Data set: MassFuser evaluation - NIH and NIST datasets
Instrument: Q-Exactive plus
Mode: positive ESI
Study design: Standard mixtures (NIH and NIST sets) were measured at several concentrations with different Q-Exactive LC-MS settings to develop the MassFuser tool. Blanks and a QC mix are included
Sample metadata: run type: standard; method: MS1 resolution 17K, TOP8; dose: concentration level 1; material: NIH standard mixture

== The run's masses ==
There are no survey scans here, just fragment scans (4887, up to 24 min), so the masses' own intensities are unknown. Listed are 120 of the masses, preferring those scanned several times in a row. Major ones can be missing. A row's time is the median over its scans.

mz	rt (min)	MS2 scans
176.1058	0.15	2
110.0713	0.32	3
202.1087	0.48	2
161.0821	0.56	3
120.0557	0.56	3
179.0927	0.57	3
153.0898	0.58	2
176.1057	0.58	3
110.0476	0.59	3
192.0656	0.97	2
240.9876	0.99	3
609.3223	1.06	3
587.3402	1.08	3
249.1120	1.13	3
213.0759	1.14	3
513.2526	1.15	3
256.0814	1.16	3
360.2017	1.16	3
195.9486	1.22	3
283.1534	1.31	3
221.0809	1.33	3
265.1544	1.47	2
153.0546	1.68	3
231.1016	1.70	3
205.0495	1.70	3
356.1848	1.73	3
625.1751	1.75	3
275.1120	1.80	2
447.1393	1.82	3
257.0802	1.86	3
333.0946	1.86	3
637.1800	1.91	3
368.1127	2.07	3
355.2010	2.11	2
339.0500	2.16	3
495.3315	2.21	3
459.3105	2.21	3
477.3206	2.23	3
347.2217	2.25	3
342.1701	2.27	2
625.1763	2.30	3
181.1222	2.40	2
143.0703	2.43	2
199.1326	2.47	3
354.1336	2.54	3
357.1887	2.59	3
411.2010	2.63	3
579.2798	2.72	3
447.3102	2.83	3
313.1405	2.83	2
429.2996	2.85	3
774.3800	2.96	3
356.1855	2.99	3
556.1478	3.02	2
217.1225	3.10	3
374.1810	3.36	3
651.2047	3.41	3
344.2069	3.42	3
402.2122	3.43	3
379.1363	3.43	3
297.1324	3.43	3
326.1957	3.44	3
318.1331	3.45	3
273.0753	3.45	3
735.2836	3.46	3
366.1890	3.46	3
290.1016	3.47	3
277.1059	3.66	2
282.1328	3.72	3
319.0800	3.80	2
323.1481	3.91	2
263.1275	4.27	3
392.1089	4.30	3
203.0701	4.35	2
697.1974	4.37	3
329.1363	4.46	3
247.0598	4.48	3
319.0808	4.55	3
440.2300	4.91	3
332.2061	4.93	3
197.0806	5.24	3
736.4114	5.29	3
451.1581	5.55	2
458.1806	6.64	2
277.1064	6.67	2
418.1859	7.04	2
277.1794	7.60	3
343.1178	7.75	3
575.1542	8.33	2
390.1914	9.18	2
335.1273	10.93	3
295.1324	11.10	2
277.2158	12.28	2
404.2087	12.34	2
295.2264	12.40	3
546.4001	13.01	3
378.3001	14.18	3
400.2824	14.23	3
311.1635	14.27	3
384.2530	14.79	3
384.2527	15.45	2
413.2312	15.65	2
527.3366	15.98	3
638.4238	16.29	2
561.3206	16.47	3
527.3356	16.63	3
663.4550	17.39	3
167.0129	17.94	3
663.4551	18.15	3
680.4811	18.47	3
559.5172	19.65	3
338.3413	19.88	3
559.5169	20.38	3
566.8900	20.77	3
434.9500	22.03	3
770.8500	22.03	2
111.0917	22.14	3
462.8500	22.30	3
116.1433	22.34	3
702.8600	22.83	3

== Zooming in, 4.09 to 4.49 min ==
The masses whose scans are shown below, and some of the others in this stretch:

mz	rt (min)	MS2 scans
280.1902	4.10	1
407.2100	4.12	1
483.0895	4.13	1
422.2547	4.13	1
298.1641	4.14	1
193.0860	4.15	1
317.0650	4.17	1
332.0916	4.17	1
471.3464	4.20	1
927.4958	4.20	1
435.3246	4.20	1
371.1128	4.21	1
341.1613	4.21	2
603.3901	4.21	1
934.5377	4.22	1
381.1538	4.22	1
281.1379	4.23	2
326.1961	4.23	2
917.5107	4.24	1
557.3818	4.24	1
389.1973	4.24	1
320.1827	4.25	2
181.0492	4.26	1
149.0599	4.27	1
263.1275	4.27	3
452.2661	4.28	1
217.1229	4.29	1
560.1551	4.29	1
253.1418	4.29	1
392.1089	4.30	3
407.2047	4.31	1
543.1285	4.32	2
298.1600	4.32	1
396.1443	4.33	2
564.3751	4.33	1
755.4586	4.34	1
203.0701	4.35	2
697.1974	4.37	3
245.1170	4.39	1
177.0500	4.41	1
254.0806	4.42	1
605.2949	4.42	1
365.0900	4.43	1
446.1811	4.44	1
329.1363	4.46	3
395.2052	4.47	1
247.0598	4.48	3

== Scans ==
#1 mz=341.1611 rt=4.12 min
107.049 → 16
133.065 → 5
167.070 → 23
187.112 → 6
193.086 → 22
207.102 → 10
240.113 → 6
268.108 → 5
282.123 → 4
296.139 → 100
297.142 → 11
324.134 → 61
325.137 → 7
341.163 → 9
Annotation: Ion C18H21N4O3+, likely [M+H]+ of C18H20N4O3; structure open.
Peaks:
  107.049: C7H7O+
  133.065: C9H9O+
  167.070: C9H11O3+
  187.112: C13H15O+
  193.086: C11H13O3+
  207.102: C12H15O3+
  240.113: C14H14N3O+
  268.108: C15H14N3O2+ loss of C3H7NO
  296.139: C17H18N3O2+ loss of CH3NO
  324.134: C18H18N3O3+ loss of NH3
  341.163: C18H21N4O3+ (precursor)
Chance of each structure for C18H20N4O3 [M+H]+:
  aurantiomide C, CC(C)C=C1NC(=O)C(CCC(N)=O)n2c1nc1ccccc1c2=O (0.18)
  something else (0.82)

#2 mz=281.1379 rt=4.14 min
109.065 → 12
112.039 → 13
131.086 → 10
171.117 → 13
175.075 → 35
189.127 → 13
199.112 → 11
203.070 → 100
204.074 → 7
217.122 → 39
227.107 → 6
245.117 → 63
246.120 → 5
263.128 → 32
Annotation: Ion formula C15H21O5+; adduct and structure open. Likely class: Prenol lipids.
Peaks:
  109.065: C7H9O+
  131.086: C10H11+
  171.117: C13H15+
  175.075: C11H11O2+
  189.127: C13H17O+ loss of C2H4O4
  199.112: C14H15O+
  203.070: C12H11O3+
  217.122: C14H17O2+ loss of CH2O2 + H2O
  227.107: C15H15O2+ loss of 3 H2O
  245.117: C15H17O3+ loss of 2 H2O
  263.128: C15H19O4+ loss of H2O

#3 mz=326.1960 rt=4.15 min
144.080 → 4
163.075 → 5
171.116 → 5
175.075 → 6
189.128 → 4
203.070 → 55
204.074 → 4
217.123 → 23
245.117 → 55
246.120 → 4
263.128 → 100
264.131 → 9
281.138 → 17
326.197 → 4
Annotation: Ion C17H28NO5+, likely [M+NH4]+ of C17H24O5; structure open. Likely class: Prenol lipids.
Peaks:
  163.075: C10H11O2+
  171.116: C13H15+
  175.075: C11H11O2+
  189.128: C13H17O+
  217.123: C14H17O2+
  245.117: C15H17O3+
  263.128: C15H19O4+
  281.138: C15H21O5+ loss of C2H7N
  326.197: C17H28NO5+ (precursor)
Chance of each structure for C17H24O5 [M+NH4]+:
  CCOC(=O)C1=CC2C(C(C)C)CCC3(CO3)C2C(=O)OC1 (0.31)
  something else (0.69)

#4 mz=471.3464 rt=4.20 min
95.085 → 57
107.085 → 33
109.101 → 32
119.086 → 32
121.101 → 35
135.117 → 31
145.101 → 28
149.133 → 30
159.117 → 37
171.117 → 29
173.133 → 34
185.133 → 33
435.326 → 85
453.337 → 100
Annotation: Ion C30H47O4+, likely [M+H]+ of C30H46O4; structure open. Likely class: Prenol lipids.
Peaks:
  95.085: C7H11+
  107.085: C8H11+
  109.101: C8H13+
  119.086: C9H11+
  121.101: C9H13+
  135.117: C10H15+
  145.101: C11H13+
  149.133: C11H17+
  159.117: C12H15+
  171.117: C13H15+
  173.133: C13H17+
  185.133: C14H17+
  435.326: C30H43O2+ loss of 2 H2O
  453.337: C30H45O3+ loss of H2O

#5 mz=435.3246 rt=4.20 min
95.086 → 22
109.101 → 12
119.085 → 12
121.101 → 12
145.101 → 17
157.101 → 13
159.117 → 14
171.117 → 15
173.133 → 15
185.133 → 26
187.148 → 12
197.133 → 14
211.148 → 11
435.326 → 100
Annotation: Appears at about the same time as scan 4, and the two masses fit one molecule, C30H46O4, as [M+H]+ there and [M+H-2H2O]+ here. The ion is then C30H43O2+.
Peaks:
  95.086: C7H11+
  109.101: C8H13+
  119.085: C9H11+
  121.101: C9H13+
  145.101: C11H13+
  157.101: C12H13+
  159.117: C12H15+
  171.117: C13H15+
  173.133: C13H17+
  185.133: C14H17+
  187.148: C14H19+
  197.133: C15H17+
  211.148: C16H19+
  435.326: C30H43O2+ (precursor)

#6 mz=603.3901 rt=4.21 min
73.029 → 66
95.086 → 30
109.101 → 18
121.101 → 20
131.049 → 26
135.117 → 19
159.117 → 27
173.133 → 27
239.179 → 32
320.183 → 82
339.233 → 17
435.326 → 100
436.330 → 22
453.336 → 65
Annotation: Ion formula C35H55O8+; adduct and structure open.
Peaks:
  73.029: C3H5O2+
  95.086: C7H11+
  109.101: C8H13+
  121.101: C9H13+
  131.049: C9H7O+
  135.117: C10H15+
  159.117: C12H15+
  173.133: C13H17+
  239.179: C18H23+
  339.233: C23H31O2+
  435.326: C30H43O2+
  453.336: C30H45O3+

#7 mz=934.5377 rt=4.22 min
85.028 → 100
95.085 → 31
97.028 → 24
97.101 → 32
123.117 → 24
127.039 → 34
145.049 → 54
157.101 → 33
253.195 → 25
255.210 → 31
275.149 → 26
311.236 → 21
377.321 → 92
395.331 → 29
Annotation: C46H76O18, [M+NH4]+, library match (level 2). SMILES CC(C)=C(C)CC(OC1OC(CO)C(O)C(O)C1O)C(C)C1CCC2C3CC=C4CC(OC5OC(COC6OC(CO)C(O)C(O)C6O)C(O)C(O)C5O)CC(O)C4(C)C3CCC12C Regioisomers cannot be ruled out by MS2. Belongs to Lipids and lipid-like molecules / Steroids and steroid derivatives.
Peaks:
  85.028: C4H5O2+
  95.085: C7H11+
  97.028: C5H5O2+
  97.101: C7H13+
  123.117: C9H15+
  127.039: C6H7O3+
  145.049: C6H9O4+
  157.101: C12H13+
  253.195: C19H25+
  255.210: C19H27+
  311.236: C22H31O+
  377.321: C28H41+
  395.331: C28H43O+

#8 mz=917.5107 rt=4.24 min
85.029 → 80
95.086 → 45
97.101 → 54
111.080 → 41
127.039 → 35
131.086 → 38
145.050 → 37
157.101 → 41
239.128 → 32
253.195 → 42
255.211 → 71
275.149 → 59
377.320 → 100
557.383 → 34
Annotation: Comes out with scan 7, and the two masses fit one molecule, C46H76O18, as [M+NH4]+ there and [M+H]+ here. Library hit: CC(C)=C(C)CC(OC1OC(CO)C(O)C(O)C1O)C(C)C1CCC2C3CC=C4CC(OC5OC(COC6OC(CO)C(O)C(O)C6O)C(O)C(O)C5O)CC(O)C4(C)C3CCC12C; C46H76O18; [M+H]+. Isomers are not excluded. Compound class: Lipids and lipid-like molecules / Steroids and steroid derivatives.
Peaks:
  85.029: C4H5O2+
  95.086: C7H11+
  97.101: C7H13+
  111.080: C7H11O+
  127.039: C6H7O3+
  131.086: C10H11+
  145.050: C6H9O4+
  157.101: C12H13+
  239.128: C13H19O4+
  253.195: C19H25+
  255.211: C19H27+
  275.149: C13H23O6+
  377.320: C28H41+

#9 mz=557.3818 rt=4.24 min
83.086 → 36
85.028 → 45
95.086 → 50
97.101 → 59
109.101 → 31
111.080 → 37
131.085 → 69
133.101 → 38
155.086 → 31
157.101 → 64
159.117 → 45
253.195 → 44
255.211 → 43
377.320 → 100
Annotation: Ion formula C34H53O6+; adduct and structure open.
Peaks:
  83.086: C6H11+
  85.028: C4H5O2+
  95.086: C7H11+
  97.101: C7H13+
  109.101: C8H13+
  111.080: C7H11O+
  131.085: C10H11+
  133.101: C10H13+
  155.086: C12H11+
  157.101: C12H13+
  159.117: C12H15+
  253.195: C19H25+
  255.211: C19H27+
  377.320: C28H41+

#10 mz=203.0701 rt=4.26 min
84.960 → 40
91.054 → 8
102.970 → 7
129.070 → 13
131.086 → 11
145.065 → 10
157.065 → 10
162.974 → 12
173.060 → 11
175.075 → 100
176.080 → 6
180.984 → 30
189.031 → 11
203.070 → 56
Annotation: Ion formula C12H11O3+; adduct and structure open.
Peaks:
  91.054: C7H7+
  129.070: C10H9+ loss of C2H2O3
  131.086: C10H11+ loss of C2O3
  145.065: C10H9O+ loss of C2H2O2
  157.065: C11H9O+ loss of CH2O2
  173.060: C11H9O2+ loss of CH2O
  175.075: C11H11O2+ loss of CO
  203.070: C12H11O3+ (precursor)

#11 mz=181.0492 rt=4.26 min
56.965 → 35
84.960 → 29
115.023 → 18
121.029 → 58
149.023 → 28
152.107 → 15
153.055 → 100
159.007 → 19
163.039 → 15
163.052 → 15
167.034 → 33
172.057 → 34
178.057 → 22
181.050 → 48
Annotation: Ion formula C9H9O4+; adduct and structure open. Possibly formed in the source.
Peaks:
  121.029: C7H5O2+ loss of C2H4O2
  149.023: C8H5O3+ loss of CH4O
  153.055: C8H9O3+ loss of CO
  163.039: C9H7O3+ loss of H2O
  167.034: C8H7O4+ loss of CH2
  181.050: C9H9O4+ (precursor)

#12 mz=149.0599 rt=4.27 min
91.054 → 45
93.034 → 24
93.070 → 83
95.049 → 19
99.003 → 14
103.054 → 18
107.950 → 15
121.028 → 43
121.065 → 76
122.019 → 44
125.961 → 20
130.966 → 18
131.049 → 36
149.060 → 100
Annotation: Ion formula C9H9O2+; adduct and structure open.
Peaks:
  91.054: C7H7+ loss of C2H2O2
  93.034: C6H5O+ loss of C3H4O
  93.070: C7H9+ loss of C2O2
  95.049: C6H7O+ loss of C3H2O
  103.054: C8H7+ loss of CH2O2
  121.028: C7H5O2+ loss of C2H4
  121.065: C8H9O+ loss of CO
  131.049: C9H7O+ loss of H2O
  149.060: C9H9O2+ (precursor)

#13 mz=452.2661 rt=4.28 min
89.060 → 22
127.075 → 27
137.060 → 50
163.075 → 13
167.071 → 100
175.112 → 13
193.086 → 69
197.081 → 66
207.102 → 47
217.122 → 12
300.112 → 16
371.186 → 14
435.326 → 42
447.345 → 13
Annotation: Ion C24H38NO7+, likely [M+NH4]+ of C24H34O7; structure open.
Peaks:
  127.075: C7H11O2+
  137.060: C8H9O2+
  163.075: C10H11O2+
  167.071: C9H11O3+
  175.112: C12H15O+
  193.086: C11H13O3+
  197.081: C10H13O4+
  207.102: C12H15O3+
  217.122: C14H17O2+
  371.186: C22H27O5+

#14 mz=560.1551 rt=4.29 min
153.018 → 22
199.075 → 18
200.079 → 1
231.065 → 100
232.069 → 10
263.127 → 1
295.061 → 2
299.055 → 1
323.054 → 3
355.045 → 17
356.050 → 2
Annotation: Level 2: C30H22O10 | [M+NH4]+ | O=C1Oc2cc(O)cc(O)c2C(c2ccc(O)cc2)C1C1C(=O)Oc2cc(O)cc(O)c2C1c1ccc(O)cc1. Class: Phenylpropanoids and polyketides / Neoflavonoids.
Peaks:
  153.018: C7H5O4+
  199.075: C13H11O2+
  231.065: C13H11O4+
  295.061: C17H11O5+
  299.055: C16H11O6+
  323.054: C18H11O6+
  355.045: C18H11O8+

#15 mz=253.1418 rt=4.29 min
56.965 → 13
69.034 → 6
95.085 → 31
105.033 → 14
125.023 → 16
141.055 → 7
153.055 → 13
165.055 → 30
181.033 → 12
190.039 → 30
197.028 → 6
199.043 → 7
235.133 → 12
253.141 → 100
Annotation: Small ions: 125.023 C6H5O3+, 95.085 C7H11+, 69.034 C4H5O+. No formula scored well. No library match.

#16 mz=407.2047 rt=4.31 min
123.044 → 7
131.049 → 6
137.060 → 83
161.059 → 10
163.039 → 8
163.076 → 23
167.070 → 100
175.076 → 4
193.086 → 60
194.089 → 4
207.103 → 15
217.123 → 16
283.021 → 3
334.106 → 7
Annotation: [M+H]+ of C22H30O7; best candidate, uncertain: COc1cc(CCC(O)CC(O)CCc2cc(OC)c(O)c(OC)c2)ccc1O. Likely class: Diarylheptanoids.
Peaks:
  123.044: C7H7O2+
  131.049: C9H7O+
  137.060: C8H9O2+
  161.059: C10H9O2+
  163.039: C9H7O3+
  163.076: C10H11O2+
  167.070: C9H11O3+
  193.086: C11H13O3+
  207.103: C12H15O3+
  217.123: C14H17O2+
Chance of each structure for C22H30O7 [M+H]+:
  COc1cc(CCC(O)CC(O)CCc2cc(OC)c(O)c(OC)c2)ccc1O (0.65)
  something else (0.35)

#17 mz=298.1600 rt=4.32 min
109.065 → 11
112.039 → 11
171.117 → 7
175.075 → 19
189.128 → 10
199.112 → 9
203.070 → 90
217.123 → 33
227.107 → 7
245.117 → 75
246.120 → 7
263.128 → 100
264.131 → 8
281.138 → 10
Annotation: Small ions: 112.039 C5H6NO2+, 109.065 C7H9O+. No formula scored well. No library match.

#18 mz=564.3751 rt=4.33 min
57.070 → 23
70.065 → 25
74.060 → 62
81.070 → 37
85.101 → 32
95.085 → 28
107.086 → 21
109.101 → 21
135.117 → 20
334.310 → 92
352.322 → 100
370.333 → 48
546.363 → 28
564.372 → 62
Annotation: Ion C28H54NO10+, likely [M+H]+ of C28H53NO10; structure open. Likely class: Carboxylic acids and derivatives.
Peaks:
  57.070: C4H9+
  70.065: C4H8N+
  74.060: C3H8NO+
  81.070: C6H9+
  85.101: C6H13+
  95.085: C7H11+
  107.086: C8H11+
  109.101: C8H13+
  135.117: C10H15+
  334.310: C22H40NO+
  352.322: C22H42NO2+
  370.333: C22H44NO3+
  546.363: C28H52NO9+ loss of H2O
  564.372: C28H54NO10+ (precursor)
Chance of each structure for C28H53NO10 [M+H]+:
  CCCCC(C)C(O)C(CC(C)CC(O)CCCCC(O)CC(O)C(C)N)OC(=O)CC(CC(=O)O)C(=O)O (0.21)
  CCCCC(C)C(OC(=O)CC(CC(=O)O)C(=O)O)C(O)CC(C)CC(O)CCCCC(O)CC(O)C(C)N (0.19)
  CCCCC(C)C(O)C(CC(C)CC(O)CCCCCC(O)C(O)C(C)N)OC(=O)CC(CC(=O)O)C(=O)O (0.05)
  something else (0.55)

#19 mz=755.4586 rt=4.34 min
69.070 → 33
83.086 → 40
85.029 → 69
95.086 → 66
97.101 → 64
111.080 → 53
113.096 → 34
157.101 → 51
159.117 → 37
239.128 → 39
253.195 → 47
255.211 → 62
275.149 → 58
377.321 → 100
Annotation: Ion C40H67O13+, likely [M+H]+ of C40H66O13; structure open.
Peaks:
  69.070: C5H9+
  83.086: C6H11+
  85.029: C4H5O2+
  95.086: C7H11+
  97.101: C7H13+
  111.080: C7H11O+
  113.096: C7H13O+
  157.101: C12H13+
  159.117: C12H15+
  239.128: C13H19O4+
  253.195: C19H25+
  255.211: C19H27+
  275.149: C13H23O6+
  377.321: C28H41+

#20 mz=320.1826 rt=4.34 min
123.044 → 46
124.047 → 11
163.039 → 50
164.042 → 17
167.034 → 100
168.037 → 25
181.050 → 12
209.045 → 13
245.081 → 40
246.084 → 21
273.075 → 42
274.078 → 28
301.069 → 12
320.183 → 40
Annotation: Ion formula probably C16H27NNaO4+.

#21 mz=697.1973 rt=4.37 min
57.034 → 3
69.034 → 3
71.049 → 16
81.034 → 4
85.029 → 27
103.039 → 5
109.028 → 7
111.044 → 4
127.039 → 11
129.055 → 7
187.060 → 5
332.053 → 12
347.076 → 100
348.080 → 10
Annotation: Ion formula C31H37O18+; adduct and structure open. Likely class: Flavonoids.
Peaks:
  71.049: C4H7O+
  81.034: C5H5O+
  85.029: C4H5O2+
  103.039: C4H7O3+
  109.028: C6H5O2+
  127.039: C6H7O3+
  129.055: C6H9O3+
  187.060: C8H11O5+
  332.053: C16H12O8+•
  347.076: C17H15O8+

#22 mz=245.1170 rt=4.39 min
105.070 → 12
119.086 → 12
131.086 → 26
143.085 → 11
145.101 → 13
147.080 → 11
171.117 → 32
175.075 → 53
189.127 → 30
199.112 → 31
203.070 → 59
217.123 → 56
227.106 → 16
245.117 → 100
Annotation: Ion formula C15H17O3+; adduct and structure open.
Peaks:
  105.070: C8H9+
  119.086: C9H11+
  131.086: C10H11+
  143.085: C11H11+
  145.101: C11H13+
  147.080: C10H11O+ loss of C5H6O2
  171.117: C13H15+ loss of C2H2O3
  175.075: C11H11O2+ loss of C4H6O
  189.127: C13H17O+ loss of C2O2
  199.112: C14H15O+ loss of CH2O2
  203.070: C12H11O3+ loss of C3H6
  217.123: C14H17O2+ loss of CO
  227.106: C15H15O2+ loss of H2O
  245.117: C15H17O3+ (precursor)

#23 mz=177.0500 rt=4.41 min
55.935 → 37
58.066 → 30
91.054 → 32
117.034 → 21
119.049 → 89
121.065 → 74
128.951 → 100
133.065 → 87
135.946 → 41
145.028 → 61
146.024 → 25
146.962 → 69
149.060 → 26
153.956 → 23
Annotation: No formula scored well. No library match.

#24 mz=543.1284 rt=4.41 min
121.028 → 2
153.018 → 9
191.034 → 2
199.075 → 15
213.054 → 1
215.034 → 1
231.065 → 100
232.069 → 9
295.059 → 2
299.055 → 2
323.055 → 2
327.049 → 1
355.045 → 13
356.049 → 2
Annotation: Comes out with scan 14, and together they fit one molecule, C30H22O10, as [M+NH4]+ there and [M+H]+ here. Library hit: O=C1Oc2cc(O)cc(O)c2C(c2ccc(O)cc2)C1C1C(=O)Oc2cc(O)cc(O)c2C1c1ccc(O)cc1; C30H22O10; [M+H]+. No standard was run, so an isomer is possible. Class: Phenylpropanoids and polyketides / Neoflavonoids.
Peaks:
  121.028: C7H5O2+
  153.018: C7H5O4+
  191.034: C10H7O4+
  199.075: C13H11O2+
  213.054: C13H9O3+
  215.034: C12H7O4+
  231.065: C13H11O4+
  295.059: C17H11O5+
  299.055: C16H11O6+
  323.055: C18H11O6+
  327.049: C17H11O7+
  355.045: C18H11O8+

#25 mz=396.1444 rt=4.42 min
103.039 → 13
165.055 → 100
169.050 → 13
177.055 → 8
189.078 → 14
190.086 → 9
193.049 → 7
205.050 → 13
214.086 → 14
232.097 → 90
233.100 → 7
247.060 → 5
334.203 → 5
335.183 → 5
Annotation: Ion formula C22H22NO6+; adduct and structure open.
Peaks:
  103.039: C4H7O3+
  165.055: C9H9O3+
  169.050: C8H9O4+
  177.055: C10H9O3+
  189.078: C11H11NO2+•
  190.086: C11H12NO2+
  193.049: C10H9O4+
  205.050: C11H9O4+
  214.086: C13H12NO2+
  232.097: C13H14NO3+
  247.060: C13H11O5+

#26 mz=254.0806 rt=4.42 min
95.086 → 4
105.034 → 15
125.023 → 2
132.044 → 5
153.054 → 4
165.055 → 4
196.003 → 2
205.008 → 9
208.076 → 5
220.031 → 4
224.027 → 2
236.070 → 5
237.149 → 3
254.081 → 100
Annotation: Ion formula C15H12NO3+; adduct and structure open.
Peaks:
  105.034: C7H5O+
  125.023: C6H5O3+
  132.044: C8H6NO+
  165.055: C9H9O3+ loss of C6H3N
  208.076: C14H10NO+ loss of CH2O2
  236.070: C15H10NO2+ loss of H2O
  254.081: C15H12NO3+ (precursor)
Chance of each structure for C15H11NO3 [M+H]+:
  3-(2-nitrophenyl)-1-phenylprop-2-en-1-one, O=C(C=Cc1ccccc1[N+](=O)[O-])c1ccccc1 (0.27)
  something else (0.73)

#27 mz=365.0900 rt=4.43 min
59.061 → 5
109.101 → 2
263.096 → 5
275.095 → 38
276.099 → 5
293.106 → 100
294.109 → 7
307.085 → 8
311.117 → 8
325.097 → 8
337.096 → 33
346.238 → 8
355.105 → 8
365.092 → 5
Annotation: Reads as metal adduct ion.

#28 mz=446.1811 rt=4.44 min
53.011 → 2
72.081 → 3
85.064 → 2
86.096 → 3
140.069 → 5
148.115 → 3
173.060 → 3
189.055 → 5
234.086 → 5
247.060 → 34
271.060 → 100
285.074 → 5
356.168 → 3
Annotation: Ion formula probably C23H28NO8+.
Peaks:
  189.055: C11H9O3+
  247.060: C13H11O5+
  271.060: C15H11O5+
  285.074: C16H13O5+

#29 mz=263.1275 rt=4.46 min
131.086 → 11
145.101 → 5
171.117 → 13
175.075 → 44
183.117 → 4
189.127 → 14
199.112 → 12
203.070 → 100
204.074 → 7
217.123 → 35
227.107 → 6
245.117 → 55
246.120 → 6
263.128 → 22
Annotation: Ion formula C15H19O4+; adduct and structure open.
Peaks:
  131.086: C10H11+
  145.101: C11H13+
  171.117: C13H15+ loss of C2H4O4
  175.075: C11H11O2+ loss of C4H8O2
  183.117: C14H15+ loss of CH4O4
  189.127: C13H17O+ loss of C2H2O3
  199.112: C14H15O+ loss of CH2O2 + H2O
  203.070: C12H11O3+ loss of C3H8O
  217.123: C14H17O2+ loss of CH2O2
  227.107: C15H15O2+ loss of 2 H2O
  245.117: C15H17O3+ loss of H2O
  263.128: C15H19O4+ (precursor)

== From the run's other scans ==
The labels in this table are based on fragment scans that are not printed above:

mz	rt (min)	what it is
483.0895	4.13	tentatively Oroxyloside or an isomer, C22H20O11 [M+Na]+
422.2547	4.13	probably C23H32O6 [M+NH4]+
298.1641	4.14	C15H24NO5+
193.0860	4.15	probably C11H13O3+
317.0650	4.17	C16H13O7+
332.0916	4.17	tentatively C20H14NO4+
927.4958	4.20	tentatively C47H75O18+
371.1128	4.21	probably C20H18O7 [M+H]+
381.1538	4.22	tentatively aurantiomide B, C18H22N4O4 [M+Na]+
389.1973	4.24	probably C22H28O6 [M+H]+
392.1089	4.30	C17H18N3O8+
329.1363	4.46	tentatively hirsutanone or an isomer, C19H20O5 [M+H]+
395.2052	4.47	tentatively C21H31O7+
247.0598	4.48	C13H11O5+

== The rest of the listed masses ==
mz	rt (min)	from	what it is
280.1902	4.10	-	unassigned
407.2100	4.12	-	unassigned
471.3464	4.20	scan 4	probably C30H46O4 [M+H]+
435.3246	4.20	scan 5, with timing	probably [M+H-2H2O]+ of the molecule that gives 471.3464 (C30H46O4)
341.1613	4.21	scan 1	probably C18H20N4O3 [M+H]+
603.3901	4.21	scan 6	C35H55O8+
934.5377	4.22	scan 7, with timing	probably [M+NH4]+ of the molecule that gives 917.5107 (C46H76O18)
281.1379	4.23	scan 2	C15H21O5+
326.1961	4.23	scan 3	probably C17H24O5 [M+NH4]+
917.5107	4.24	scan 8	putatively CC(C)=C(C)CC(OC1OC(CO)C(O)C(O)C1O)C(C)C1CCC2C3CC=C4CC(OC5OC(COC6OC(CO)C(O)C(O)C6O)C(O)C(O)C5O)CC(O)C4(C)C3CCC12C or an isomer, C46H76O18 [M+H]+
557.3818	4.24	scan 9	C34H53O6+
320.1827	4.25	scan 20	tentatively C16H27NNaO4+
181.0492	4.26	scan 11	C9H9O4+
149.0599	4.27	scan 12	C9H9O2+
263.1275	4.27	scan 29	C15H19O4+
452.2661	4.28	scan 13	probably C24H34O7 [M+NH4]+
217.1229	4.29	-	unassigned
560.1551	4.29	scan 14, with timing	probably [M+NH4]+ of the molecule that gives 543.1285 (C30H22O10)
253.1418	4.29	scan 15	unassigned
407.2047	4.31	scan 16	tentatively COc1cc(CCC(O)CC(O)CCc2cc(OC)c(O)c(OC)c2)ccc1O, C22H30O7 [M+H]+
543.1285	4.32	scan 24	putatively O=C1Oc2cc(O)cc(O)c2C(c2ccc(O)cc2)C1C1C(=O)Oc2cc(O)cc(O)c2C1c1ccc(O)cc1, C30H22O10 [M+H]+
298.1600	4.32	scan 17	unassigned
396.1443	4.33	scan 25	C22H22NO6+
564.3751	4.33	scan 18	probably C28H53NO10 [M+H]+
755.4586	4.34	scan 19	probably C40H66O13 [M+H]+
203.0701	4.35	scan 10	C12H11O3+
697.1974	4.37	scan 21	C31H37O18+
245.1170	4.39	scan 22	C15H17O3+
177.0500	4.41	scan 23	unassigned
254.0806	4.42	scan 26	C15H12NO3+
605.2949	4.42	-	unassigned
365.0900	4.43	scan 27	probably a metal adduct ion
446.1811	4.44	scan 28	tentatively C23H28NO8+

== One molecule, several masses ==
- At 4.20 min, 2 masses probably come from one molecule, C30H46O4: 471.3464 [M+H]+ and 435.3246 [M+H-2H2O]+.
- At 4.24 min, 2 masses probably come from one molecule, putatively CC(C)=C(C)CC(OC1OC(CO)C(O)C(O)C1O)C(C)C1CCC2C3CC=C4CC(OC5OC(COC6OC(CO)C(O)C(O)C6O)C(O)C(O)C5O)CC(O)C4(C)C3CCC12C or an isomer (C46H76O18): 917.5107 [M+H]+ and 934.5377 [M+NH4]+.
- At 4.32 min, 2 masses probably come from one molecule, putatively O=C1Oc2cc(O)cc(O)c2C(c2ccc(O)cc2)C1C1C(=O)Oc2cc(O)cc(O)c2C1c1ccc(O)cc1 (C30H22O10): 543.1285 [M+H]+ and 560.1551 [M+NH4]+.